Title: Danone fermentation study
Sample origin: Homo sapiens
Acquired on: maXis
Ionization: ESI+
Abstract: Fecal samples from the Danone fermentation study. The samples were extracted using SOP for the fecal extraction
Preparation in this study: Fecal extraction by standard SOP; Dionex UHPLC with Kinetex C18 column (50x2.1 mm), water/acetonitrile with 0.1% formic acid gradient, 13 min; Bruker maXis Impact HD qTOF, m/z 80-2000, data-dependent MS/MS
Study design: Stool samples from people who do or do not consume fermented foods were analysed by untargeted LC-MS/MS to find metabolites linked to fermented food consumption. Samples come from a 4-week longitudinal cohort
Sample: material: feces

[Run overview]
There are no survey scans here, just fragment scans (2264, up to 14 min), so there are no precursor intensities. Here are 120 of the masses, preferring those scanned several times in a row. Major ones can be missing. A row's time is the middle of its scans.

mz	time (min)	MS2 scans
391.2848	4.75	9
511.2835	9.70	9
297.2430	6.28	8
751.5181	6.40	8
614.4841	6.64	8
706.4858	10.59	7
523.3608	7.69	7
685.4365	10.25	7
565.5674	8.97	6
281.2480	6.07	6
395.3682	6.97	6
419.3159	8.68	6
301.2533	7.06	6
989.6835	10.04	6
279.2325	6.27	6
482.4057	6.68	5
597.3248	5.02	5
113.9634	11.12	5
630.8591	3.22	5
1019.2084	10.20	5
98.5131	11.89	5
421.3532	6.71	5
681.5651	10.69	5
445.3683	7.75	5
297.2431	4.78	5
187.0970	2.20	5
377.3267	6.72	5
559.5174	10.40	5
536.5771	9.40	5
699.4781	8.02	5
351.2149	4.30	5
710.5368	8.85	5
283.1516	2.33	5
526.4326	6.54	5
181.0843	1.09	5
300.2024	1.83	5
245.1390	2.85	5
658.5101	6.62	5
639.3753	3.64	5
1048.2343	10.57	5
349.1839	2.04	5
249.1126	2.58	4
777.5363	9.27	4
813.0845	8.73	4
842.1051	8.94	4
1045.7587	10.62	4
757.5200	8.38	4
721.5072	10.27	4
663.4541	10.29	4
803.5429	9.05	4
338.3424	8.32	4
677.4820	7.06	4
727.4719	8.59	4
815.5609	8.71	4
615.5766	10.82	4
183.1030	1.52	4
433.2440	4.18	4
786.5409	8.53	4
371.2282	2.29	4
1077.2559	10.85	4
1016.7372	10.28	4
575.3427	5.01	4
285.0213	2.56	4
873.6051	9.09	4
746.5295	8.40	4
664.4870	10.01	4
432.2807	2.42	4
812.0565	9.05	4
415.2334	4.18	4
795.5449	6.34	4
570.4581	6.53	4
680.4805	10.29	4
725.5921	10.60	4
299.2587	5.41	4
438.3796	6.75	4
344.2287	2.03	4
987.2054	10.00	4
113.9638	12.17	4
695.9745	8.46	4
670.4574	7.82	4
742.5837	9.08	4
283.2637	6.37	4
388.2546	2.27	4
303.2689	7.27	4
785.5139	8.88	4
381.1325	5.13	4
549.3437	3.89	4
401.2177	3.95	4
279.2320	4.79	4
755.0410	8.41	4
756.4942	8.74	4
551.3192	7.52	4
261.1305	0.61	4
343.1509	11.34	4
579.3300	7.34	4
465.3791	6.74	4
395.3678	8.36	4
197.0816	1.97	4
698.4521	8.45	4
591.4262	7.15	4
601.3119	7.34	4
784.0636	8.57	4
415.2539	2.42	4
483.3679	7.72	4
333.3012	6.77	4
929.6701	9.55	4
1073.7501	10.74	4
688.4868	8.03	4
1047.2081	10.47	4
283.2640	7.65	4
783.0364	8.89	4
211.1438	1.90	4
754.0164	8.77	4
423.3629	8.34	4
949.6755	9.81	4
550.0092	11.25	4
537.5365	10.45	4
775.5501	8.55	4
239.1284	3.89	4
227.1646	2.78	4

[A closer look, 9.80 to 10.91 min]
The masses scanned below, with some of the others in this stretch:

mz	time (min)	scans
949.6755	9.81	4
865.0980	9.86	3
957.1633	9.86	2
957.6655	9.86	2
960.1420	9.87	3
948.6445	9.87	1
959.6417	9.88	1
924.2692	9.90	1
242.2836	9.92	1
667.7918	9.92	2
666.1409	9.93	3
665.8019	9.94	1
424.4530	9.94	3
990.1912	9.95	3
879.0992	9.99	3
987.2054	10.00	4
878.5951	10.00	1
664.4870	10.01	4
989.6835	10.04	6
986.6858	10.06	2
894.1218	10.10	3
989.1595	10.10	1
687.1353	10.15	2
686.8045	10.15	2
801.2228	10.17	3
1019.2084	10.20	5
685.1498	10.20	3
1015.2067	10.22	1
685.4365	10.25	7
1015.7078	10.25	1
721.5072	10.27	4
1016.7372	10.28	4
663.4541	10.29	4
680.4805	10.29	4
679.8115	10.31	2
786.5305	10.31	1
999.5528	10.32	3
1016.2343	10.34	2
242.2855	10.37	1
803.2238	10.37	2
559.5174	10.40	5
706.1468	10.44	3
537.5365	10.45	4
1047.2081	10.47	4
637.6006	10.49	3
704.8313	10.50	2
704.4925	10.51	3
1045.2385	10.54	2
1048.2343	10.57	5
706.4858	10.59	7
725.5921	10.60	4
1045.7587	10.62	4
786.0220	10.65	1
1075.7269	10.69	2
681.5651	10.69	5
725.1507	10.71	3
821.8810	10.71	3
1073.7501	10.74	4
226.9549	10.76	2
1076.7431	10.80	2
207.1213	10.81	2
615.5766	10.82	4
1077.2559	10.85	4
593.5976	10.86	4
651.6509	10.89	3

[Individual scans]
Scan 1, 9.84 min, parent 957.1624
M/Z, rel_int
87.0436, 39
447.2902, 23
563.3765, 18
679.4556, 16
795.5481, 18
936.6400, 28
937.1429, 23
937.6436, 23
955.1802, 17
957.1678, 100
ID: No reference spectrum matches. No confident formula. Fragments with one fitting formula: 87.0436 C4H7O2+.

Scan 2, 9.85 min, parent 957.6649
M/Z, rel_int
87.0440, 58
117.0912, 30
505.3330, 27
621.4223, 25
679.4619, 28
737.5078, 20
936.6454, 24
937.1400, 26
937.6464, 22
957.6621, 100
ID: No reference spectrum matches. No confident formula. Fragments with one fitting formula: 117.0912 C6H13O2+, 87.0440 C4H7O2+.

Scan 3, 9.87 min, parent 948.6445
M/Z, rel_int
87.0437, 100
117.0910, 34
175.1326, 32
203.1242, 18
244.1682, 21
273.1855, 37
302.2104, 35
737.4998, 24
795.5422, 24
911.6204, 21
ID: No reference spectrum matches. No confident formula. Fragments with one fitting formula: 87.0437 C4H7O2+.

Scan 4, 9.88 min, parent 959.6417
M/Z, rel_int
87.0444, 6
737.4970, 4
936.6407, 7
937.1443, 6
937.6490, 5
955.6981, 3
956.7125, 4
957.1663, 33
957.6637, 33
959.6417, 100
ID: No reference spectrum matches. No confident formula. Fragments with one fitting formula: 87.0444 C4H7O2+.

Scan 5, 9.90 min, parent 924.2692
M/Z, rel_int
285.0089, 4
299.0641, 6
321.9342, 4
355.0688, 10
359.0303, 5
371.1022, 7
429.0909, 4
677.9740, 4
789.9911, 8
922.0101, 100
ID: Likely siloxane background ion. A better scan would help confirm this.

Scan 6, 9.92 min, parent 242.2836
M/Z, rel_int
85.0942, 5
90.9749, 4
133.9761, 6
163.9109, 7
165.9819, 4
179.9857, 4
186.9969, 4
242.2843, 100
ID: Ion formula probably C16H36N+.

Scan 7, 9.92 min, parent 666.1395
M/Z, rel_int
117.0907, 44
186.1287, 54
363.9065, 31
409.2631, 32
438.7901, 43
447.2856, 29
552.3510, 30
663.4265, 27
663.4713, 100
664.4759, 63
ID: Likely inorganic or metal-containing ion. A better scan would help confirm this.

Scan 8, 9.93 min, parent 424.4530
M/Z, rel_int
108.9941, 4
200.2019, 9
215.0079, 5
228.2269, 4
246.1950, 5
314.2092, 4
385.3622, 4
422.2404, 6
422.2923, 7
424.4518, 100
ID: Ion formula probably C28H58NO+. A better scan would help confirm this.

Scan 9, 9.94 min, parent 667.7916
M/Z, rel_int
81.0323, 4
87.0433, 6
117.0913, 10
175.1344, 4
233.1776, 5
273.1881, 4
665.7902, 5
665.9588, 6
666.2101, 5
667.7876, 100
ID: Likely inorganic or metal-containing ion. A better scan would help confirm this.

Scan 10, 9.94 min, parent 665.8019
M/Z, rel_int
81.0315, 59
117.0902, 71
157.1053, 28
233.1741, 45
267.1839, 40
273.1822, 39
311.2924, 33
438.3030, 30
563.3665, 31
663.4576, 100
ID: Likely inorganic or metal-containing ion. A better scan would help confirm this.

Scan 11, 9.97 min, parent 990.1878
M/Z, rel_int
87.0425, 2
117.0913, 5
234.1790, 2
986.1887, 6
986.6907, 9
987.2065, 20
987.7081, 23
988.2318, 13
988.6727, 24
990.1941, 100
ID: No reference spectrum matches. No confident formula. Fragments with one fitting formula: 117.0913 C6H13O2+.

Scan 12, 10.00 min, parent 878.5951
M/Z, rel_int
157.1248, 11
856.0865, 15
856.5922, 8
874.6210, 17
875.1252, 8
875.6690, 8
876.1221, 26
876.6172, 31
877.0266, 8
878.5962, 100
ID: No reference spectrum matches. No confident formula.

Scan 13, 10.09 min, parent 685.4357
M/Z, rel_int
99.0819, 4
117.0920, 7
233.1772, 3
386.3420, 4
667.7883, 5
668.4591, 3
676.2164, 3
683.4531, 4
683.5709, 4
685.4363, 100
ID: Ion formula probably C42H63NaO4P+. This ion alone may not settle the call.

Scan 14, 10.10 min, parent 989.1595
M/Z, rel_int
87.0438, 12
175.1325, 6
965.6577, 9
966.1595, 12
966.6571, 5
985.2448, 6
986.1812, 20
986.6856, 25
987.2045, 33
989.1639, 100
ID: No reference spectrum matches. No confident formula. Fragments with one fitting formula: 87.0438 C4H7O2+.

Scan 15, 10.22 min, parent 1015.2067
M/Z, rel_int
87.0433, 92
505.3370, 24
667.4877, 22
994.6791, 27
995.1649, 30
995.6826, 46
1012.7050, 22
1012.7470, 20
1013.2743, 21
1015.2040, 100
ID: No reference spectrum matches. No confident formula. Fragments with one fitting formula: 87.0433 C4H7O2+.

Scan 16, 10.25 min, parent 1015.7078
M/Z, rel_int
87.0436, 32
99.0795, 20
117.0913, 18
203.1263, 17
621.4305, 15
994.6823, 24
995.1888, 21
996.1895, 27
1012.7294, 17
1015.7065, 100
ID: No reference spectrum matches. No confident formula. Fragments with one fitting formula: 117.0913 C6H13O2+, 87.0436 C4H7O2+.

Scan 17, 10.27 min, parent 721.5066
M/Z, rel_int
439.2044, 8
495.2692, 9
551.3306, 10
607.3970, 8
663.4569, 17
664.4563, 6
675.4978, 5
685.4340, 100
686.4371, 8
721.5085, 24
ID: Ion formula probably C44H70N2O4P+. This ion alone may not settle the call. Some main peaks are unassigned, so the spectrum may be mixed.

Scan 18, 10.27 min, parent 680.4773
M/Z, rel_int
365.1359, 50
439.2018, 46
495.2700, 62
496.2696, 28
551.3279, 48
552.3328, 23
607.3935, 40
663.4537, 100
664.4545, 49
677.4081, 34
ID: Assigned product ions: 663.4537 C42H64O4P+, 607.3935 C38H56O4P+, 551.3279 C34H48O4P+, 439.2018 C26H32O4P+. Likely Tris(2,4-di-tert-butylphenyl)phosphate, CC(C)(C)c1ccc(OP(=O)(Oc2ccc(C(C)(C)C)cc2C(C)(C)C)Oc2ccc(C(C)(C)C)cc2C(C)(C)C)c(C(C)(C)C)c1 (C42H63O4P, [M+NH4]+).
Possible structures for C42H63O4P [M+NH4]+ (probability):
  Tris(2,4-di-tert-butylphenyl)phosphate, CC(C)(C)c1ccc(OP(=O)(Oc2ccc(C(C)(C)C)cc2C(C)(C)C)Oc2ccc(C(C)(C)C)cc2C(C)(C)C)c(C(C)(C)C)c1 (0.79)
  none of these (0.21)

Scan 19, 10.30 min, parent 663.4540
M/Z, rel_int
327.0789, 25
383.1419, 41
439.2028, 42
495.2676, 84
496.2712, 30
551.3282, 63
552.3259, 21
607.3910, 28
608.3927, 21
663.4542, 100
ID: Elutes with scan 18, and the two masses fit one molecule, C42H63O4P, as [M+NH4]+ there and [M+H]+ here. Neutral formula C42H63O4P ([M+H]+); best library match Tris(2,4-di-tert-butylphenyl)phosphate, SMILES CC(C)(C)c1ccc(OP(=O)(Oc2ccc(C(C)(C)C)cc2C(C)(C)C)Oc2ccc(C(C)(C)C)cc2C(C)(C)C)c(C(C)(C)C)c1. (Organic phosphoric acids and derivatives)

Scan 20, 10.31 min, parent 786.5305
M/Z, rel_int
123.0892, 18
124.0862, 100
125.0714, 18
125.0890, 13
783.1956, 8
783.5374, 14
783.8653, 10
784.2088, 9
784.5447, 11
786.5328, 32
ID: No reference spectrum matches. No confident formula. Fragments with one fitting formula: 125.0714 C6H9N2O+, 124.0862 C6H10N3+.

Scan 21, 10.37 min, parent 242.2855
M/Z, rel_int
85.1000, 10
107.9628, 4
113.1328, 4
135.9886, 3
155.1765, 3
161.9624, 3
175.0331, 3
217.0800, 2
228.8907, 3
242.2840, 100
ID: Composition C16H36N+; not identified further.

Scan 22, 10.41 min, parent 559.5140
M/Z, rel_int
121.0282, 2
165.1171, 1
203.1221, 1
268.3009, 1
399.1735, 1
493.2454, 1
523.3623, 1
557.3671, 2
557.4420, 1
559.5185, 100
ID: Ion formula probably C34H68N2NaO2+. This ion alone may not settle the call.

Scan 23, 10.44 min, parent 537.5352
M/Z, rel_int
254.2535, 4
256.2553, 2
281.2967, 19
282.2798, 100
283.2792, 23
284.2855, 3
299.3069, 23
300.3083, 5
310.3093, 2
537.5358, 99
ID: [M+H]+ of C34H68N2O2; a weak lead is N-[2-(hexadecanoylamino)ethyl]hexadecanamide, CCCCCCCCCCCCCCCC(=O)NCCNC(=O)CCCCCCCCCCCCCCC or something close to it. A better scan would help confirm this.

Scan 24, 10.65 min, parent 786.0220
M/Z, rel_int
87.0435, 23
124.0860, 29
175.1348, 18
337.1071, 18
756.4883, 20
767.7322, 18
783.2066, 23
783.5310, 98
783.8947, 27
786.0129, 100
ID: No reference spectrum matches. No confident formula. Fragments with one fitting formula: 124.0860 C6H10N3+, 87.0435 C4H7O2+.

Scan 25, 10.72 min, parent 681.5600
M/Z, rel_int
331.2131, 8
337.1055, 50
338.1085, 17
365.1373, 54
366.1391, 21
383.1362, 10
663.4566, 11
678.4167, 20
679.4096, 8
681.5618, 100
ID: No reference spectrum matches. No confident formula.

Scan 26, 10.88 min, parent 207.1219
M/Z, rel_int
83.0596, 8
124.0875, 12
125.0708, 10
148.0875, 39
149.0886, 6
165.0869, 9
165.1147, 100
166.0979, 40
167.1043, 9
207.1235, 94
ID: Composition C10H15N4O+; not identified further.

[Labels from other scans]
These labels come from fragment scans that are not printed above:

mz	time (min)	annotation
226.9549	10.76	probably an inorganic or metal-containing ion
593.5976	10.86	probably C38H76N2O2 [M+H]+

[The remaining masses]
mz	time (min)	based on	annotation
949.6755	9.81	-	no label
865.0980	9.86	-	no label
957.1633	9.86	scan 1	no label
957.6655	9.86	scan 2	no label
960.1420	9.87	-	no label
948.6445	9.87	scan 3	no label
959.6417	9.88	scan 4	no label
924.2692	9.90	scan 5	probably a siloxane background ion
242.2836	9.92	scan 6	tentatively C16H36N+
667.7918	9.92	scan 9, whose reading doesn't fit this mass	no label
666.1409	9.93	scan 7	probably an inorganic or metal-containing ion
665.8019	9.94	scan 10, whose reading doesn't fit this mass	no label
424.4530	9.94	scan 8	tentatively C28H58NO+
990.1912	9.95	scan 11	no label
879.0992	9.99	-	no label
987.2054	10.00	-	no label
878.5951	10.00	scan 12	no label
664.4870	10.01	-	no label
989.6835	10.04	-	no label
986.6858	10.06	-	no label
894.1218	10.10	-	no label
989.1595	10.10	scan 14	no label
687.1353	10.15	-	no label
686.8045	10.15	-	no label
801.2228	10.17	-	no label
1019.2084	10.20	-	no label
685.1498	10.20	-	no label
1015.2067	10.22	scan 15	no label
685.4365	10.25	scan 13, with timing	probably [M+Na]+ of the molecule that gives 663.4541 (putatively Tris(2,4-di-tert-butylphenyl)phosphate), usually a lab contaminant
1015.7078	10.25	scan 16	no label
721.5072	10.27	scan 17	tentatively C44H70N2O4P+ (the spectrum may be mixed)
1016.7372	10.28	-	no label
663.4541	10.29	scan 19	putatively Tris(2,4-di-tert-butylphenyl)phosphate, C42H63O4P [M+H]+, usually a lab contaminant
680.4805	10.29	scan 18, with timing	probably [M+NH4]+ of the molecule that gives 663.4541 (putatively Tris(2,4-di-tert-butylphenyl)phosphate), usually a lab contaminant
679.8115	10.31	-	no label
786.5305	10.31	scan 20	no label
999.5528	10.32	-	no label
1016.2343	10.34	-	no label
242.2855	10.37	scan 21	probably C16H36N+
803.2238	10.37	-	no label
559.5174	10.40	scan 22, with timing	probably [M+Na]+ of the molecule that gives 537.5365 (tentatively N-[2-(hexadecanoylamino)ethyl]hexadecanamide or an isomer), usually a lab contaminant
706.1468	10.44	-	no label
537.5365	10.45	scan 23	tentatively N-[2-(hexadecanoylamino)ethyl]hexadecanamide or an isomer, C34H68N2O2 [M+H]+, usually a lab contaminant
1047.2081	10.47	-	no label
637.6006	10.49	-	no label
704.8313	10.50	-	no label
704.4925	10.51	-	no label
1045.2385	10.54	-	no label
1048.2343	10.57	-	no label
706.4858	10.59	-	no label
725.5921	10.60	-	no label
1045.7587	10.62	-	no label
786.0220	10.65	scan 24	no label
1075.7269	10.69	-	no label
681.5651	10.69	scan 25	no label
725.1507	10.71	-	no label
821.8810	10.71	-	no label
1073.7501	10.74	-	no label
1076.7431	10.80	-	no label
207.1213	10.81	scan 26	C10H15N4O+
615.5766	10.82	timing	probably [M+Na]+ of the molecule that gives 593.5976 (C38H76N2O2)
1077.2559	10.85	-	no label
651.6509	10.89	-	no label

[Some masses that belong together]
- At 10.29 min, 3 masses probably come from one molecule, putatively Tris(2,4-di-tert-butylphenyl)phosphate (C42H63O4P), usually a lab contaminant: 663.4541 [M+H]+, 685.4365 [M+Na]+ and 680.4805 [M+NH4]+.
- At 10.45 min, 2 masses probably come from one molecule, tentatively N-[2-(hexadecanoylamino)ethyl]hexadecanamide or an isomer (C34H68N2O2), usually a lab contaminant: 537.5365 [M+H]+ and 559.5174 [M+Na]+.
- At 10.86 min, 2 masses probably come from one molecule, C38H76N2O2: 593.5976 [M+H]+ and 615.5766 [M+Na]+.